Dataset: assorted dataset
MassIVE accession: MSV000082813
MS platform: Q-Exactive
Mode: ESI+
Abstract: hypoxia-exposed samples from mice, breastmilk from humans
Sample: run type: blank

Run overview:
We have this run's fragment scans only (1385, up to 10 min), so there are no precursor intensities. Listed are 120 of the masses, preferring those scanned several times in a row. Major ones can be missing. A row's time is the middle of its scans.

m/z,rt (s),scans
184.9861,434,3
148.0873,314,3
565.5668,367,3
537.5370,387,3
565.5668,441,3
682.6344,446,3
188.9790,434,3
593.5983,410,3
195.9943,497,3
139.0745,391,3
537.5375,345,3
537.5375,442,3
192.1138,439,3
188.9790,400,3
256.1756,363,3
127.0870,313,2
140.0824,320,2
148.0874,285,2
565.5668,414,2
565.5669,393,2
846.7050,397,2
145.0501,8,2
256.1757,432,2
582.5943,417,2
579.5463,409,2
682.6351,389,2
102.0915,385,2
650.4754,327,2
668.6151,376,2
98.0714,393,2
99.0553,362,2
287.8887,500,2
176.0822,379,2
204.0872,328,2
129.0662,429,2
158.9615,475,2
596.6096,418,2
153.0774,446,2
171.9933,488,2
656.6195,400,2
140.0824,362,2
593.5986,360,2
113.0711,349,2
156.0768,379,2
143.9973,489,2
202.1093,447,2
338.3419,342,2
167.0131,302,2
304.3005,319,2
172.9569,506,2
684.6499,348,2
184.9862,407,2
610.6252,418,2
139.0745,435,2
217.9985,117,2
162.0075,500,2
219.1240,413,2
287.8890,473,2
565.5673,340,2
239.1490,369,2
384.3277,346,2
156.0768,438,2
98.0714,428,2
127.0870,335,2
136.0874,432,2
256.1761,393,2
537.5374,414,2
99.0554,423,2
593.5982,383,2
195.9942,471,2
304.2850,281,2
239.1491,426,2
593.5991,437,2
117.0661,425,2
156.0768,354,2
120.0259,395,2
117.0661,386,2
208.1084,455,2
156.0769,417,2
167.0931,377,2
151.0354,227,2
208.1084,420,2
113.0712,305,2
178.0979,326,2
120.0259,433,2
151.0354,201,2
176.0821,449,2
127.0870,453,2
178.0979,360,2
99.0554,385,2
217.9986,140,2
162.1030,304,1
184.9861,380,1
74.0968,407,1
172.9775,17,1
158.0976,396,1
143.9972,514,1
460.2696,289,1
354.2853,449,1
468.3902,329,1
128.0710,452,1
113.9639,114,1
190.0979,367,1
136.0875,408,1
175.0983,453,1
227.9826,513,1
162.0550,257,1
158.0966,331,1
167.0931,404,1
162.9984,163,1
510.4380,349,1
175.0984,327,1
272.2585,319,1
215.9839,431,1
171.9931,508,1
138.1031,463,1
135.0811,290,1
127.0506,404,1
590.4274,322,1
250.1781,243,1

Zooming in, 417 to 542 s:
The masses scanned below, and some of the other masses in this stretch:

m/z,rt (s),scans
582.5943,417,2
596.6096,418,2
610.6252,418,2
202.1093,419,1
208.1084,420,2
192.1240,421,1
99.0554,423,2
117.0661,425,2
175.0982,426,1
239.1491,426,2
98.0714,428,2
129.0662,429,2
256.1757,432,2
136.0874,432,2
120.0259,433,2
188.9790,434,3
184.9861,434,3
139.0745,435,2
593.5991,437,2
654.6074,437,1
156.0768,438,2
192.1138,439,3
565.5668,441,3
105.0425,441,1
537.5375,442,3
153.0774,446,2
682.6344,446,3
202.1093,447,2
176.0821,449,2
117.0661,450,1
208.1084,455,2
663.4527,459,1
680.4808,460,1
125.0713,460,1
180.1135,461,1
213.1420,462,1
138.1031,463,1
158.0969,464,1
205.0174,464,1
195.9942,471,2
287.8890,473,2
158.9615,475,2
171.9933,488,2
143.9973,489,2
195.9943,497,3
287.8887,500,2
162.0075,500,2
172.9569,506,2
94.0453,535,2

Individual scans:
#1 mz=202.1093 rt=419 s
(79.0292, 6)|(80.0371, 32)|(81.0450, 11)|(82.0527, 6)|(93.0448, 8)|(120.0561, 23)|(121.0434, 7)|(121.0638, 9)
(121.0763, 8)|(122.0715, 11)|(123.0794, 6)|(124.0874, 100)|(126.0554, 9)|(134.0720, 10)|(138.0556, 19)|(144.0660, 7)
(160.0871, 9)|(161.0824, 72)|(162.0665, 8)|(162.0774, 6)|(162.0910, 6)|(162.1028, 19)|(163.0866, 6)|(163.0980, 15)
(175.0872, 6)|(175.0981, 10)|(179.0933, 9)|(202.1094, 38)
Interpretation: Ion formula probably C10H12N5+. The call may need more than this one scan. (p = 0.83).
Peaks: m/z 79.0292 C4H3N2+ loss of C6H9N3; m/z 80.0371 C4H4N2+•; m/z 81.0450 C4H5N2+ loss of C6H7N3; m/z 93.0448 C5H5N2+ loss of C5H7N3; m/z 120.0561 C6H6N3+ loss of C4H6N2; m/z 121.0763 C7H9N2+ loss of C3H3N3; m/z 122.0715 C6H8N3+ loss of C4H4N2; m/z 124.0874 C6H10N3+ loss of C4H2N2; m/z 134.0720 C7H8N3+ loss of C3H4N2; m/z 160.0871 C9H10N3+ loss of CH2N2; m/z 161.0824 C8H9N4+ loss of C2H3N; m/z 162.0774 C7H8N5+ loss of C3H4; m/z 162.1028 C9H12N3+ loss of CN2; m/z 163.0980 C8H11N4+ loss of C2HN; m/z 175.0981 C9H11N4+ loss of HCN; m/z 202.1094 precursor

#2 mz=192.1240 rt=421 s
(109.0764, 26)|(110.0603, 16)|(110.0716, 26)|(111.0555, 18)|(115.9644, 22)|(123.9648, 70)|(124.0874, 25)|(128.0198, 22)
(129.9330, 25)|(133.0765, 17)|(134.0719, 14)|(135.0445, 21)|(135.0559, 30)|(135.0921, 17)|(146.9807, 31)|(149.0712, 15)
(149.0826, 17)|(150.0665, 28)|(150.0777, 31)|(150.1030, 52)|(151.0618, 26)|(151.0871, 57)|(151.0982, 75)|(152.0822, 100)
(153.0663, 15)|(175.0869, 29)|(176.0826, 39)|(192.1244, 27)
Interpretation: Ion formula probably C9H14N5+. Another ion of the same compound would help confirm this.

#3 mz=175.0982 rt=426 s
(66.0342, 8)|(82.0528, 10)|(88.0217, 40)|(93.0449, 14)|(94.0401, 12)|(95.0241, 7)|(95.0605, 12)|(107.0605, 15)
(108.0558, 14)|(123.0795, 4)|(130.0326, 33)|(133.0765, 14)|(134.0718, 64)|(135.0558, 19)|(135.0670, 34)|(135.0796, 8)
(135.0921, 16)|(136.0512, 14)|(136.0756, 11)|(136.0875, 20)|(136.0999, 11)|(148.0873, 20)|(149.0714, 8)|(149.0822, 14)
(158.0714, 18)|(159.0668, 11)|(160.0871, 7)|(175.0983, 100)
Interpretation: The ion is C9H11N4+. (p = 0.91).
Peaks: m/z 66.0342 C4H4N+ loss of C5H7N3; m/z 93.0449 C5H5N2+ loss of C4H6N2; m/z 94.0401 C4H4N3+ loss of C5H7N; m/z 95.0605 C5H7N2+ loss of C4H4N2; m/z 107.0605 C6H7N2+ loss of C3H4N2; m/z 108.0558 C5H6N3+ loss of C4H5N; m/z 133.0765 C8H9N2+ loss of CH2N2; m/z 134.0718 C7H8N3+ loss of C2H3N; m/z 135.0670 C6H7N4+ loss of C3H4; m/z 135.0796 C7H9N3+•; m/z 135.0921 C8H11N2+ loss of CN2; m/z 136.0875 C7H10N3+ loss of C2HN; m/z 148.0873 C8H10N3+ loss of HCN; m/z 149.0822 C7H9N4+ loss of C2H2; m/z 158.0714 C9H8N3+ loss of NH3; m/z 159.0668 C8H7N4+ loss of CH4; m/z 175.0983 precursor

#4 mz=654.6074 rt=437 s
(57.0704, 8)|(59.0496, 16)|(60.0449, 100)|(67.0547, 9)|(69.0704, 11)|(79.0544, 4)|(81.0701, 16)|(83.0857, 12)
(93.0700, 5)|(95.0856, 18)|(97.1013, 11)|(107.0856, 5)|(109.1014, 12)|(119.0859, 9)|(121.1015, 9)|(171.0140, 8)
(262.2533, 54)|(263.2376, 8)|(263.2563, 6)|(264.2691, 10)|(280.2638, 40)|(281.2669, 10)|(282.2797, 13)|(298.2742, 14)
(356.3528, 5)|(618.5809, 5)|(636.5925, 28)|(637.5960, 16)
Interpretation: C40H80NO5+; most likely C40H79NO5 as [M+H]+. No structure assigned. (p = 0.98). Likely class: Sphingolipids.
Peaks: m/z 57.0704 C4H9+; m/z 59.0496 C3H7O+; m/z 60.0449 C2H6NO+; m/z 67.0547 C5H7+; m/z 69.0704 C5H9+; m/z 79.0544 C6H7+; m/z 81.0701 C6H9+; m/z 83.0857 C6H11+; m/z 93.0700 C7H9+; m/z 95.0856 C7H11+; m/z 97.1013 C7H13+; m/z 107.0856 C8H11+; m/z 109.1014 C8H13+; m/z 119.0859 C9H11+; m/z 121.1015 C9H13+; m/z 262.2533 C18H32N+; m/z 263.2376 C18H31O+; m/z 264.2691 C18H34N+; m/z 280.2638 C18H34NO+; m/z 282.2797 C18H36NO+; m/z 298.2742 C18H36NO2+; m/z 356.3528 C22H46NO2+; m/z 618.5809 C40H76NO3+ loss of 2 H2O; m/z 636.5925 C40H78NO4+ loss of H2O

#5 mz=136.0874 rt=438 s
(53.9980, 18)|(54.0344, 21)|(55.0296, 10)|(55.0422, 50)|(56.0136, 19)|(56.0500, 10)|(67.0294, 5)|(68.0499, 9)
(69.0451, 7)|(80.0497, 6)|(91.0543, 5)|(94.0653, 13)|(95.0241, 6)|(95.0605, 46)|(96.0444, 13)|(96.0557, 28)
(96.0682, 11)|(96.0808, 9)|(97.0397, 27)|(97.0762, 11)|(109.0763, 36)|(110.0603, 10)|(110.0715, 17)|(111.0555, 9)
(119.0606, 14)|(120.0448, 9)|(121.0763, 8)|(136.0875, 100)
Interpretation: The ion is C7H10N3+. (p = 0.93).
Peaks: m/z 54.0344 C3H4N+ loss of C4H6N2; m/z 55.0296 C2H3N2+ loss of C5H7N; m/z 56.0500 C3H6N+ loss of C4H4N2; m/z 67.0294 C3H3N2+ loss of C4H7N; m/z 68.0499 C4H6N+ loss of C3H4N2; m/z 69.0451 C3H5N2+ loss of C4H5N; m/z 80.0497 C5H6N+ loss of C2H4N2; m/z 94.0653 C6H8N+ loss of CH2N2; m/z 95.0605 C5H7N2+ loss of C2H3N; m/z 96.0557 C4H6N3+ loss of C3H4; m/z 96.0808 C6H10N+ loss of CN2; m/z 97.0762 C5H9N2+ loss of C2HN; m/z 109.0763 C6H9N2+ loss of HCN; m/z 110.0715 C5H8N3+ loss of C2H2; m/z 119.0606 C7H7N2+ loss of NH3; m/z 136.0875 precursor

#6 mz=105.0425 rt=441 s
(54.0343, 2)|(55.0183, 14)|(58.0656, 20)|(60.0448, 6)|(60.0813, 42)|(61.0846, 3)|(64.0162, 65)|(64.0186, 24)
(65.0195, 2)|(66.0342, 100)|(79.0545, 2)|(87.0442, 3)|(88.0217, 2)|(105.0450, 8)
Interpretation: The ion is C4H6N2Na+. Another ion of the same compound would help confirm this. (p = 0.97).
Peaks: m/z 64.0162 C2H3NNa+ loss of C2H3N; m/z 64.0186 C4H2N+; m/z 66.0342 C4H4N+ loss of H2NNa

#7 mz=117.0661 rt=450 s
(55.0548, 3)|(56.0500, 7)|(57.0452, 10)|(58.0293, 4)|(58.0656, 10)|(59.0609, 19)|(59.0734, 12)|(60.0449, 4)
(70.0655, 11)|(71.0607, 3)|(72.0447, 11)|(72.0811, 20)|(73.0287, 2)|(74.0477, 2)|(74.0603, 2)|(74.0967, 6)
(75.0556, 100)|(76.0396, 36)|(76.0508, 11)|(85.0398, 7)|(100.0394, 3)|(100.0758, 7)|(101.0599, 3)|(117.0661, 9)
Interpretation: The ion is C4H9N2O2+. (p = 1.00).
Peaks: m/z 56.0500 C3H6N+ loss of CH3NO2; m/z 57.0452 C2H5N2+ loss of C2H4O2; m/z 58.0293 C2H4NO+ loss of C2H5NO; m/z 58.0656 C3H8N+ loss of CHNO2; m/z 59.0609 C2H7N2+ loss of C2H2O2; m/z 72.0447 C3H6NO+ loss of CH3NO; m/z 75.0556 C2H7N2O+ loss of C2H2O; m/z 76.0396 C2H6NO2+ loss of C2H3N; m/z 85.0398 C3H5N2O+ loss of CH4O; m/z 117.0661 precursor

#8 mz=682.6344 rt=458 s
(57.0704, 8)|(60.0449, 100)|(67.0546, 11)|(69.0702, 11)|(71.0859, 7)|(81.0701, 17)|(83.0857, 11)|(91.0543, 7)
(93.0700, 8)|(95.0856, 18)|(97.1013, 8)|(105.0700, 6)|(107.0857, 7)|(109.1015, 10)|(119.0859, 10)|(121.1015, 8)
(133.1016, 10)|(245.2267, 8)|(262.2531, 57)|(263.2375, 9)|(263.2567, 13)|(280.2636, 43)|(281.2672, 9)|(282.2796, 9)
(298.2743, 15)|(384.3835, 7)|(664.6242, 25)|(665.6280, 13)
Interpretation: C42H84NO5+; most likely C42H83NO5 as [M+H]+. No structure assigned. (p = 0.99).
Peaks: m/z 57.0704 C4H9+; m/z 60.0449 C2H6NO+; m/z 67.0546 C5H7+; m/z 69.0702 C5H9+; m/z 71.0859 C5H11+; m/z 81.0701 C6H9+; m/z 83.0857 C6H11+; m/z 91.0543 C7H7+; m/z 93.0700 C7H9+; m/z 95.0856 C7H11+; m/z 97.1013 C7H13+; m/z 105.0700 C8H9+; m/z 107.0857 C8H11+; m/z 109.1015 C8H13+; m/z 119.0859 C9H11+; m/z 121.1015 C9H13+; m/z 133.1016 C10H13+; m/z 245.2267 C18H29+; m/z 262.2531 C18H32N+; m/z 263.2375 C18H31O+; m/z 280.2636 C18H34NO+; m/z 282.2796 C18H36NO+; m/z 298.2743 C18H36NO2+; m/z 384.3835 C24H50NO2+; m/z 664.6242 C42H82NO4+ loss of H2O

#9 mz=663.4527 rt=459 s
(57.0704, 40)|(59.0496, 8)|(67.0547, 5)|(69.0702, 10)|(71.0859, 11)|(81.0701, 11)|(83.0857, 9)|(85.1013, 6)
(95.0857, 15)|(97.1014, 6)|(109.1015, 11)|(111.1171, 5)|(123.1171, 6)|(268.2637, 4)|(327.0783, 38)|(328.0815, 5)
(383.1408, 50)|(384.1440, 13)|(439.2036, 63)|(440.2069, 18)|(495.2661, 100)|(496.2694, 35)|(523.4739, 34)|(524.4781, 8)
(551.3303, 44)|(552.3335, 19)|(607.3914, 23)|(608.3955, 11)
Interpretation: [M+H]+ of C42H63O4P. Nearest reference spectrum Tris(2,4-di-tert-butylphenyl)phosphate, CC(C)(C)c1ccc(OP(=O)(Oc2ccc(C(C)(C)C)cc2C(C)(C)C)Oc2ccc(C(C)(C)C)cc2C(C)(C)C)c(C(C)(C)C)c1; the fit is partial, so an isomer is as likely. (Organic acids and derivatives / Organic phosphoric acids and derivatives).
Peaks: m/z 327.0783 C18H16O4P+; m/z 383.1408 C22H24O4P+; m/z 439.2036 C26H32O4P+; m/z 495.2661 C30H40O4P+ loss of C12H24; m/z 551.3303 C34H48O4P+ loss of C8H16; m/z 607.3914 C38H56O4P+ loss of C4H8

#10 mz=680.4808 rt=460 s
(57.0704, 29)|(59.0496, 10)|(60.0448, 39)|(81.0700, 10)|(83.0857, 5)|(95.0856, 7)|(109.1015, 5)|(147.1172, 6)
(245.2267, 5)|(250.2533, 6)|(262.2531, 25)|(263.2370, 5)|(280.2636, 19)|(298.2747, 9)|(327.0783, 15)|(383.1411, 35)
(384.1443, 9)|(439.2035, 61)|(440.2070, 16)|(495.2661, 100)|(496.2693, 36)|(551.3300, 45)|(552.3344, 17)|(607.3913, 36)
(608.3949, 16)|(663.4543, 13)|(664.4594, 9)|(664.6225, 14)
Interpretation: Appears at about the same time as scan 9, and the two masses fit one molecule, C42H63O4P, as [M+H]+ there and [M+NH4]+ here. So this ion is probably C42H67NO4P+.
Peaks: m/z 57.0704 C4H9+; m/z 59.0496 C3H7O+; m/z 81.0700 C6H9+; m/z 83.0857 C6H11+; m/z 95.0856 C7H11+; m/z 109.1015 C8H13+; m/z 147.1172 C11H15+; m/z 245.2267 C18H29+; m/z 250.2533 C17H32N+; m/z 262.2531 C18H32N+; m/z 263.2370 C18H31O+; m/z 280.2636 C18H34NO+; m/z 327.0783 C18H16O4P+; m/z 383.1411 C22H24O4P+; m/z 439.2035 C26H32O4P+; m/z 495.2661 C30H40O4P+ loss of C12H27N; m/z 551.3300 C34H48O4P+ loss of C8H19N; m/z 607.3913 C38H56O4P+ loss of C4H11N; m/z 663.4543 C42H64O4P+ loss of NH3

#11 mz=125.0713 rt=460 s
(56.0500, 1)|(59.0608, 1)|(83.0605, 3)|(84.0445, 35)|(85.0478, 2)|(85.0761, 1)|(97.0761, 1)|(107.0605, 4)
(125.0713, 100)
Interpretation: The ion is C6H9N2O+. (p = 1.00).
Peaks: m/z 83.0605 C4H7N2+ loss of C2H2O; m/z 84.0445 C4H6NO+ loss of C2H3N; m/z 107.0605 C6H7N2+ loss of H2O; m/z 125.0713 precursor

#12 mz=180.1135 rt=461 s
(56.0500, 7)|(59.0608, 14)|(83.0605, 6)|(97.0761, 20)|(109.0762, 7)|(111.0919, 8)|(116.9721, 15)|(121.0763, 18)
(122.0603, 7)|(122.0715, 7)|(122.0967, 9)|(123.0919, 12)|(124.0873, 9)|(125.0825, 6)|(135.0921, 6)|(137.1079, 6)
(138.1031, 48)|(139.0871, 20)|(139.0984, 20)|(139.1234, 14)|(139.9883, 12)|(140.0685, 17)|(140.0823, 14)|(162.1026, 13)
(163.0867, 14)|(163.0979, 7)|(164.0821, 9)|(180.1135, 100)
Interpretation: The ion is C9H14N3O+. (p = 0.99).
Peaks: m/z 56.0500 C3H6N+ loss of C6H8N2O; m/z 59.0608 C2H7N2+ loss of C7H7NO; m/z 83.0605 C4H7N2+ loss of C5H7NO; m/z 97.0761 C5H9N2+ loss of C4H5NO; m/z 109.0762 C6H9N2+ loss of C3H5NO; m/z 111.0919 C6H11N2+ loss of C3H3NO; m/z 121.0763 C7H9N2+ loss of C2H5NO; m/z 122.0603 C7H8NO+ loss of C2H6N2; m/z 122.0715 C6H8N3+ loss of C3H6O; m/z 122.0967 C8H12N+ loss of CH2N2O; m/z 123.0919 C7H11N2+ loss of C2H3NO; m/z 124.0873 C6H10N3+ loss of C3H4O; m/z 135.0921 C8H11N2+ loss of CH3NO; m/z 137.1079 C8H13N2+ loss of HNCO; m/z 138.1031 C7H12N3+ loss of C2H2O; m/z 139.0871 C7H11N2O+ loss of C2H3N; m/z 140.0823 C6H10N3O+ loss of C3H4; m/z 162.1026 C9H12N3+ loss of H2O; m/z 163.0867 C9H11N2O+ loss of NH3; m/z 164.0821 C8H10N3O+ loss of CH4; m/z 180.1135 precursor

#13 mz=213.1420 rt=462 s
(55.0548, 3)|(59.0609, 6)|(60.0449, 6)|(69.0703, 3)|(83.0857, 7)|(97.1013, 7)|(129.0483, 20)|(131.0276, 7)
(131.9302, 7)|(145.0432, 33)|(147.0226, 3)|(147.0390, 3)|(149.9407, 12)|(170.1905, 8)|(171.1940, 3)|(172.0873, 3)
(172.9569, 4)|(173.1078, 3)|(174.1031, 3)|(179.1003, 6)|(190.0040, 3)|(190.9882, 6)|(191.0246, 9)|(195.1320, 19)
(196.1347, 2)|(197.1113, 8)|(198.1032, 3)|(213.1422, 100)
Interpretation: Losses from the precursor: H2O to 195.1320. Low-mass fragments fit 97.1013 C7H13+, 83.0857 C6H11+, 69.0703 C5H9+, 59.0609 C2H7N2+, 55.0548 C4H7+.

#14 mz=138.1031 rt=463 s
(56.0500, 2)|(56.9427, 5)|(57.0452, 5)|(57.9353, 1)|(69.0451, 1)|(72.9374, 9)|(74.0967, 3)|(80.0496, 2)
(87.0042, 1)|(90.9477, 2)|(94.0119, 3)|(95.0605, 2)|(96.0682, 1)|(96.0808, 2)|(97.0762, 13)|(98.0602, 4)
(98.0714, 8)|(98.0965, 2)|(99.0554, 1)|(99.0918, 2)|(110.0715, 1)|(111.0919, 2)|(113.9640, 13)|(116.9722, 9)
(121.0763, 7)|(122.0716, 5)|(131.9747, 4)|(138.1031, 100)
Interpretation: The ion is C7H12N3+. A better scan would help confirm this. (p = 0.97).
Peaks: m/z 56.0500 C3H6N+ loss of C4H6N2; m/z 57.0452 C2H5N2+ loss of C5H7N; m/z 69.0451 C3H5N2+ loss of C4H7N; m/z 80.0496 C5H6N+ loss of C2H6N2; m/z 95.0605 C5H7N2+ loss of C2H5N; m/z 96.0808 C6H10N+ loss of CH2N2; m/z 97.0762 C5H9N2+ loss of C2H3N; m/z 98.0714 C4H8N3+ loss of C3H4; m/z 98.0965 C6H12N+ loss of CN2; m/z 99.0918 C5H11N2+ loss of C2HN; m/z 110.0715 C5H8N3+ loss of C2H4; m/z 111.0919 C6H11N2+ loss of HCN; m/z 121.0763 C7H9N2+ loss of NH3; m/z 122.0716 C6H8N3+ loss of CH4; m/z 138.1031 precursor

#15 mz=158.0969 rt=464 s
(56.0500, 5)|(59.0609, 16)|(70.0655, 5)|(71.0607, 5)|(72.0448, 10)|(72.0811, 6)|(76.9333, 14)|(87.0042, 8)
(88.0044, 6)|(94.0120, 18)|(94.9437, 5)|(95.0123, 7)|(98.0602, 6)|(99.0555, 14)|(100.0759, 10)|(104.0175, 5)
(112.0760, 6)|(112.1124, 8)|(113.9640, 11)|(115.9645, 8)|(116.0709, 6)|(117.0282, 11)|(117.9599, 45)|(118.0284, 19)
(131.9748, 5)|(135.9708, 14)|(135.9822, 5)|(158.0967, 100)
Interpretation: Unassigned.

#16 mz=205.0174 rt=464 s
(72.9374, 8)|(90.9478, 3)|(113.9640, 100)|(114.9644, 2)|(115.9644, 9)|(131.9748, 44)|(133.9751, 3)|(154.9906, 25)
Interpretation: Reads as inorganic or metal-containing ion. (p = 0.80)

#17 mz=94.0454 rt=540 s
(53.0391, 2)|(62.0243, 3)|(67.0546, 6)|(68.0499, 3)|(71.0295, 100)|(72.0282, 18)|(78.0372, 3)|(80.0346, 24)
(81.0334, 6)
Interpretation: No annotation.

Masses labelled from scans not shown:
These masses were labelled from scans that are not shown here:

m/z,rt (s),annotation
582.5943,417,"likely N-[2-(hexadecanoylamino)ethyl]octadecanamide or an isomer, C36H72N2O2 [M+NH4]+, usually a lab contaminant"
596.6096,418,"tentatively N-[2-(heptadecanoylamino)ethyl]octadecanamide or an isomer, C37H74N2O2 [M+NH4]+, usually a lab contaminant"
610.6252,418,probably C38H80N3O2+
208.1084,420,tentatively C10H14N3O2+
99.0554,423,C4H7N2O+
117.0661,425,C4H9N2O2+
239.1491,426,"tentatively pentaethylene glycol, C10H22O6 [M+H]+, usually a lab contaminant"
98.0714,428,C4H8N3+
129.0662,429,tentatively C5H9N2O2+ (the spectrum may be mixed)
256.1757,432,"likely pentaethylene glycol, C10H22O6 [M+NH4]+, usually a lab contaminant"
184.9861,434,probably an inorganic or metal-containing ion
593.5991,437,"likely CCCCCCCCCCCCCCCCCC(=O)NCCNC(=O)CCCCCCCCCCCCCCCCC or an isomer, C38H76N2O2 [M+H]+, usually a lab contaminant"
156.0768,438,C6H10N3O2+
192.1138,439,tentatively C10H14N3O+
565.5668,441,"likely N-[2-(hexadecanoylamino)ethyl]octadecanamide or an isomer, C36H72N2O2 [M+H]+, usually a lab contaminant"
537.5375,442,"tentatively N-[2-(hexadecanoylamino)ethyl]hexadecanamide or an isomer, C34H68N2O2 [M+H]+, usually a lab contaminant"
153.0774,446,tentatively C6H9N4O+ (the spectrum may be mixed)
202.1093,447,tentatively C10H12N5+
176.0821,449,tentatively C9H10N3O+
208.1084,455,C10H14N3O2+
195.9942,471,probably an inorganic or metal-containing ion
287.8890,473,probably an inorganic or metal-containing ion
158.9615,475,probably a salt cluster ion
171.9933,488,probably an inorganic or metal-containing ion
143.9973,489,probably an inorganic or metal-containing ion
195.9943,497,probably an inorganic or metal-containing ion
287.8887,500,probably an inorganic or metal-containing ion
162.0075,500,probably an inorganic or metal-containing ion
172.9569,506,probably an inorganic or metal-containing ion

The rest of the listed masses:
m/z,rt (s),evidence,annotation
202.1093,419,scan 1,tentatively C10H12N5+
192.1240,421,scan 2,tentatively C9H14N5+
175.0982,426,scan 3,C9H11N4+
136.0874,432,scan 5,C7H10N3+
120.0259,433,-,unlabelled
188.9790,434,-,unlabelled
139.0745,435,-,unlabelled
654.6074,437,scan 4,probably C40H79NO5 [M+H]+
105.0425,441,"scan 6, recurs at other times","probably C4H6N2Na+ (perhaps background, or a peak's tail)"
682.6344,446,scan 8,probably C42H83NO5 [M+H]+
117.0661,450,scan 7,C4H9N2O2+
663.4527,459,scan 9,"tentatively Tris(2,4-di-tert-butylphenyl)phosphate or an isomer, C42H63O4P [M+H]+, usually a lab contaminant"
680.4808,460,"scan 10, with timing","probably [M+NH4]+ of the molecule that gives 663.4527 (tentatively Tris(2,4-di-tert-butylphenyl)phosphate or an isomer), usually a lab contaminant"
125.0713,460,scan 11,C6H9N2O+
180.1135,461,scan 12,C9H14N3O+
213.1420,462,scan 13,unlabelled
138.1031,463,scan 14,probably C7H12N3+
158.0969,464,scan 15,unlabelled
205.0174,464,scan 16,probably an inorganic or metal-containing ion
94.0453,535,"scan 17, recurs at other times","unlabelled (perhaps background, or a peak's tail)"

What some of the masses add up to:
- At 459 s, 2 masses probably come from one molecule, tentatively Tris(2,4-di-tert-butylphenyl)phosphate or an isomer (C42H63O4P), usually a lab contaminant: 663.4527 [M+H]+ and 680.4808 [M+NH4]+.